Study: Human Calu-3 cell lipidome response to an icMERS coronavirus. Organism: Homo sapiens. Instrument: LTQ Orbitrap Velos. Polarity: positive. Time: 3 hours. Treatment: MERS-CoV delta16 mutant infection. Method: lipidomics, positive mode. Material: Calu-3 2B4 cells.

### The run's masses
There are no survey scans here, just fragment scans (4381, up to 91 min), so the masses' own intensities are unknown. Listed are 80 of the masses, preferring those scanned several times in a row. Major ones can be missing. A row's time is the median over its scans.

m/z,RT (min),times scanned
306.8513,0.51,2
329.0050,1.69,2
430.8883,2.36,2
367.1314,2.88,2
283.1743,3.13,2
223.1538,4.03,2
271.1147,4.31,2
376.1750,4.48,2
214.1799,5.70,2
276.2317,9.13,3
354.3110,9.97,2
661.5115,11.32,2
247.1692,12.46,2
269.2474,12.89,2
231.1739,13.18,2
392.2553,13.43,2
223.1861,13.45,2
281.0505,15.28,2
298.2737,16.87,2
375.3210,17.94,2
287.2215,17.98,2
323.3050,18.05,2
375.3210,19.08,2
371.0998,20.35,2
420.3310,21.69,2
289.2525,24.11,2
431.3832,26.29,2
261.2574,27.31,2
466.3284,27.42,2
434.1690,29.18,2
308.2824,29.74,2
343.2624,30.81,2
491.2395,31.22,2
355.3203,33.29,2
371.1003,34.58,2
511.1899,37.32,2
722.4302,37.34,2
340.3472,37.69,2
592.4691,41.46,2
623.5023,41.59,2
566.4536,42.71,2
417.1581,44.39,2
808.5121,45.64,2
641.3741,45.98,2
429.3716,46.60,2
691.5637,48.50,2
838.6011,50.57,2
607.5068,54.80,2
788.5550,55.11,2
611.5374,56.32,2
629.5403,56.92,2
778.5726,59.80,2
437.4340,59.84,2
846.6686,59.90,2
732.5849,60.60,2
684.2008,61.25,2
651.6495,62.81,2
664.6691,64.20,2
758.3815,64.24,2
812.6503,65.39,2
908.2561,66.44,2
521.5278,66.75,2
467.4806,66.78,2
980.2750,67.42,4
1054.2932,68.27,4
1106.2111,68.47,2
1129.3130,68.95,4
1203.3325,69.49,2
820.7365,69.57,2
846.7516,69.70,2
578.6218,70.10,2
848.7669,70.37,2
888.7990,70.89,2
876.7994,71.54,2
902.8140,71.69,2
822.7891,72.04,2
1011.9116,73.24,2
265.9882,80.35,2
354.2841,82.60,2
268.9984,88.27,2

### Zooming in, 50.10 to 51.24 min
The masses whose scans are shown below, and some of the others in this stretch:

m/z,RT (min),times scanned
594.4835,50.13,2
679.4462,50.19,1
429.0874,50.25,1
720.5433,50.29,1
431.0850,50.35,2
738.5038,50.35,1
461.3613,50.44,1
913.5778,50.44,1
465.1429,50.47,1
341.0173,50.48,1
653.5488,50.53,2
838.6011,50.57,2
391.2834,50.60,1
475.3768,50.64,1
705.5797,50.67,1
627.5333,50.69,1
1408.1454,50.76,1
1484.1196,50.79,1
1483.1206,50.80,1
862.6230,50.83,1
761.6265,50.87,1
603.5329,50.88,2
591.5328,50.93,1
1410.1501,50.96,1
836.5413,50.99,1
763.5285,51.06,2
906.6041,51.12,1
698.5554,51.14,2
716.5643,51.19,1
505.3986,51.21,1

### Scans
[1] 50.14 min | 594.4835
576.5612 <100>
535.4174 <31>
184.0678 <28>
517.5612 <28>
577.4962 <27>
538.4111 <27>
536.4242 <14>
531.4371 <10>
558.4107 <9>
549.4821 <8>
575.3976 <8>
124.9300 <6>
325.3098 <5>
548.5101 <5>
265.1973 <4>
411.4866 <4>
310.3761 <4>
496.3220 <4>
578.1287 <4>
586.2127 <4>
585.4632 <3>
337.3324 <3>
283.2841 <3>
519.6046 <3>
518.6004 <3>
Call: Composition C32H69NO6P+; not identified further. A better scan would help confirm this.

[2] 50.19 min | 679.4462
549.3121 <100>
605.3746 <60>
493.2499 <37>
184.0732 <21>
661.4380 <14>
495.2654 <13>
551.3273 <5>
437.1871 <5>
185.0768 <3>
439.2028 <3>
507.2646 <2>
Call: Ranked ion formulas (unconfirmed): C44H59N2O4+ 0.39. Precursor loses H2O to 661.4380.

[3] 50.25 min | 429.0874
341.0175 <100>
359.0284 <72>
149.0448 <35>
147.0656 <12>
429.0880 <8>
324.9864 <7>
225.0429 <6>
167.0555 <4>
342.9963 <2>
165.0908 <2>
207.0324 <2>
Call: Likely siloxane background ion. (p = 0.95)

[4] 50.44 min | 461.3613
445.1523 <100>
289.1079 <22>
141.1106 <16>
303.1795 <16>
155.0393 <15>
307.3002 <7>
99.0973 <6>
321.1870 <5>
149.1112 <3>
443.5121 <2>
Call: Composition C29H49O4+; not identified further. A better scan would help confirm this. Much of the strong signal is not assigned to this ion.

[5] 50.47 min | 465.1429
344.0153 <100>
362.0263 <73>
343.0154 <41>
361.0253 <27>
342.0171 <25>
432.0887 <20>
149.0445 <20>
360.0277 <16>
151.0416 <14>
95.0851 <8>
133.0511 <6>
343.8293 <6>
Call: Small ions: 149.0445 C5H9O5+, 95.0851 C7H11+.

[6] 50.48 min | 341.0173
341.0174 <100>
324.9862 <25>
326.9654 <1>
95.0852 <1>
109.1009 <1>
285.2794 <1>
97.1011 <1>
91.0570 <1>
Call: Ranked ion formulas (unconfirmed): C14H14ClN2O2S2+ 0.46.

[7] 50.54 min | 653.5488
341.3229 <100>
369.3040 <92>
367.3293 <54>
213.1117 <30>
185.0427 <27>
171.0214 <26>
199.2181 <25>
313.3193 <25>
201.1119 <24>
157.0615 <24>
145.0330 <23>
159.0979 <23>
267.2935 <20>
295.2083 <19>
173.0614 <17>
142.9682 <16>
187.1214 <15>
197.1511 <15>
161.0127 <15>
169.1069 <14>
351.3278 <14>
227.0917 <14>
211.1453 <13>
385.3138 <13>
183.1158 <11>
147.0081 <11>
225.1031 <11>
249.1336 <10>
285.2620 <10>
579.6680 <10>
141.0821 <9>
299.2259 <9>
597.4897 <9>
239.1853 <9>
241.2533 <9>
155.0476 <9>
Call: Composition C43H73O4+; not identified further. A better scan would help confirm this.

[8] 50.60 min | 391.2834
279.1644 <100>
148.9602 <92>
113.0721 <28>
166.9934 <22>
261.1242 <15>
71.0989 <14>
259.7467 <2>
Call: Tentative composition C24H39O4+. A better scan would help confirm this. Much of the strong signal is not assigned to this ion.

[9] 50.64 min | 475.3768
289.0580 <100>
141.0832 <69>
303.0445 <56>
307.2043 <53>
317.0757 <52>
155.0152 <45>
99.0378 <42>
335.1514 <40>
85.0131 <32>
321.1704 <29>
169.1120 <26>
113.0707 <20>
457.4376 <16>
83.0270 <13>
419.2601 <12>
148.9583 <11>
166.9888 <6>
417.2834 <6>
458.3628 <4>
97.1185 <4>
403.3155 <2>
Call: Tentative composition C30H51O4+. A better scan would help confirm this. Much of the strong signal is not assigned to this ion.

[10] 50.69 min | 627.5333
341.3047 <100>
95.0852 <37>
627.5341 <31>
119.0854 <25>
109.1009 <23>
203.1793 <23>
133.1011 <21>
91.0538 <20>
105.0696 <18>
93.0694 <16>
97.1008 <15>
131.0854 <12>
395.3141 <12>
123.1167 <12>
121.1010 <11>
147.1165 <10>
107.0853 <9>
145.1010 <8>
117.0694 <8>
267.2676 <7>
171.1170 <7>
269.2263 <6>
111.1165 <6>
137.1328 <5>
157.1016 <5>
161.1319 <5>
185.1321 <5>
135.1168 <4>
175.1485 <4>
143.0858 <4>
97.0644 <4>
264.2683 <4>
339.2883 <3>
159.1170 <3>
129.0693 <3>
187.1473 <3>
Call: Tentative composition C41H71O4+.
Peaks: 91.0538 C7H7+; 93.0694 C7H9+; 95.0852 C7H11+; 97.1008 C7H13+; 105.0696 C8H9+; 107.0853 C8H11+; 109.1009 C8H13+; 111.1165 C8H15+; 117.0694 C9H9+; 119.0854 C9H11+; 121.1010 C9H13+; 123.1167 C9H15+; 131.0854 C10H11+; 133.1011 C10H13+; 135.1168 C10H15+; 137.1328 C10H17+; 145.1010 C11H13+; 147.1165 C11H15+; 157.1016 C12H13+; 161.1319 C12H17+; 171.1170 C13H15+; 175.1485 C13H19+; 185.1321 C14H17+; 203.1793 C15H23+; 267.2676 C18H35O+; 269.2263 C20H29+; 341.3047 C21H41O3+; 395.3141 C24H43O4+; 627.5341 C41H71O4+ (precursor)

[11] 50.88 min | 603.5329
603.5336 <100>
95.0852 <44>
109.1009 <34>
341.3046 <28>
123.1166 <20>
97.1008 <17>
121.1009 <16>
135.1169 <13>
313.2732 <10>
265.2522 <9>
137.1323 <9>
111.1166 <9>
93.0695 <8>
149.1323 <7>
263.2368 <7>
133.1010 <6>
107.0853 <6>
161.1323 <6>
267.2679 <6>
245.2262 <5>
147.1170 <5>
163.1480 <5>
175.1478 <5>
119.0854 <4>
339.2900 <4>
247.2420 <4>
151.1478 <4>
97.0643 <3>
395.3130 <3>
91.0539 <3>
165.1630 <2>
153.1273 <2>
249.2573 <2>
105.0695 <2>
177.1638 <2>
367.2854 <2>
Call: Ion C39H71O4+, likely [M+H-H2O]+ of C39H72O5; structure open. (p = 0.90).
Peaks: 91.0539 C7H7+; 93.0695 C7H9+; 95.0852 C7H11+; 97.0643 C6H9O+; 97.1008 C7H13+; 105.0695 C8H9+; 107.0853 C8H11+; 109.1009 C8H13+; 111.1166 C8H15+; 119.0854 C9H11+; 121.1009 C9H13+; 123.1166 C9H15+; 133.1010 C10H13+; 135.1169 C10H15+; 137.1323 C10H17+; 147.1170 C11H15+; 149.1323 C11H17+; 151.1478 C11H19+; 153.1273 C10H17O+; 161.1323 C12H17+; 163.1480 C12H19+; 165.1630 C12H21+; 175.1478 C13H19+; 177.1638 C13H21+; 245.2262 C18H29+; 247.2420 C18H31+; 249.2573 C18H33+; 263.2368 C18H31O+; 265.2522 C18H33O+; 267.2679 C18H35O+; 313.2732 C19H37O3+; 339.2900 C21H39O3+; 341.3046 C21H41O3+; 367.2854 C22H39O4+; 603.5336 C39H71O4+ (precursor)

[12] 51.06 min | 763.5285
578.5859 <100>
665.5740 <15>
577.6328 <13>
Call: Tentatively the lipid PS 34:1 (C40H76NO10P, [M+H]+). What was isolated is the M+1 isotope of that ion. (p = 0.61)

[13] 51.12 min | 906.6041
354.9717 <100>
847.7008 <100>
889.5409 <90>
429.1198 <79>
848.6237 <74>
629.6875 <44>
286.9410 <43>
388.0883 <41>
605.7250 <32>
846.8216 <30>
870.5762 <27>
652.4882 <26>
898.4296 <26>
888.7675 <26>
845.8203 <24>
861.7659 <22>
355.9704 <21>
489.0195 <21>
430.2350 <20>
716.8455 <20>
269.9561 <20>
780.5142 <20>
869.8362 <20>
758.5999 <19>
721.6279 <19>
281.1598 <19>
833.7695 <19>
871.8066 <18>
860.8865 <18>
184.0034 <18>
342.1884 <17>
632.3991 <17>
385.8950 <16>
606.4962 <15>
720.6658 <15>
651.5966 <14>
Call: Tentative composition C47H89NO13P+. A better scan would help confirm this.

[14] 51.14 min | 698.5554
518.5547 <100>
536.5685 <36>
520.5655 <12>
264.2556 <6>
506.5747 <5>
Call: Likely inorganic or metal-containing ion. (p = 0.80)

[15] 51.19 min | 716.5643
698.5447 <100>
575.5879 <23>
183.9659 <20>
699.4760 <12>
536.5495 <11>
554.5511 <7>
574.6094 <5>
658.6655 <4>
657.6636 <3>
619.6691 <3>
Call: Tentative composition C40H78NO9+. A better scan would help confirm this.

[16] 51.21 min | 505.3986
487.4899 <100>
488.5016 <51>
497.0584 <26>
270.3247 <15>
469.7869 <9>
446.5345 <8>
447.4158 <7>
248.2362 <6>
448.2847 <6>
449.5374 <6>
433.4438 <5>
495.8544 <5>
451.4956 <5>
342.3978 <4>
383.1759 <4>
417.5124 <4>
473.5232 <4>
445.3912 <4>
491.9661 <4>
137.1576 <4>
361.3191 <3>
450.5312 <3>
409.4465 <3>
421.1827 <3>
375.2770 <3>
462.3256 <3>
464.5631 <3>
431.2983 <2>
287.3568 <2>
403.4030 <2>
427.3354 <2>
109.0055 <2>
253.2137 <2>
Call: Composition C30H53N2O4+; not identified further. A better scan would help confirm this.

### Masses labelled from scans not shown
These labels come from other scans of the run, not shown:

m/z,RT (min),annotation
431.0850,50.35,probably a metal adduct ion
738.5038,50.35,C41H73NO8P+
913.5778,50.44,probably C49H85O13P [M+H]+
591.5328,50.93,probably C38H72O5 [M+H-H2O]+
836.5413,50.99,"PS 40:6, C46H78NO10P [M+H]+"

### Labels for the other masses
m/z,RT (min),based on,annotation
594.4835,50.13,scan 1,probably C32H69NO6P+
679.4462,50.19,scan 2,unknown
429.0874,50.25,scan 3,probably a siloxane background ion
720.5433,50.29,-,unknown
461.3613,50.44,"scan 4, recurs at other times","probably C29H49O4+ (the spectrum may be mixed) (perhaps background, or a peak's tail)"
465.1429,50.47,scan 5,unknown
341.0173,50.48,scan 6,unknown
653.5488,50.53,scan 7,probably C43H73O4+
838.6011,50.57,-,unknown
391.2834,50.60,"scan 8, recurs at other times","tentatively C24H39O4+ (the spectrum may be mixed) (perhaps background, or a peak's tail)"
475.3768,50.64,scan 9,tentatively C30H51O4+ (the spectrum may be mixed)
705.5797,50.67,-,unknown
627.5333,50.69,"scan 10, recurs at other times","tentatively C41H71O4+ (perhaps background, or a peak's tail)"
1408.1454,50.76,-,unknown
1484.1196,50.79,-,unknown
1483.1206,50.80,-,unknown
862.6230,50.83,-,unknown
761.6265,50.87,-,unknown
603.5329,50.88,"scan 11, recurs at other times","probably C39H72O5 [M+H-H2O]+ (perhaps background, or a peak's tail)"
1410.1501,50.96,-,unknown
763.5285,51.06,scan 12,perhaps an isotope peak of C40H77NO10P+
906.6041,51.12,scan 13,tentatively C47H89NO13P+
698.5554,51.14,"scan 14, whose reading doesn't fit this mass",unknown
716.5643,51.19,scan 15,tentatively C40H78NO9+
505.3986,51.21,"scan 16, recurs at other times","probably C30H53N2O4+ (perhaps background, or a peak's tail)"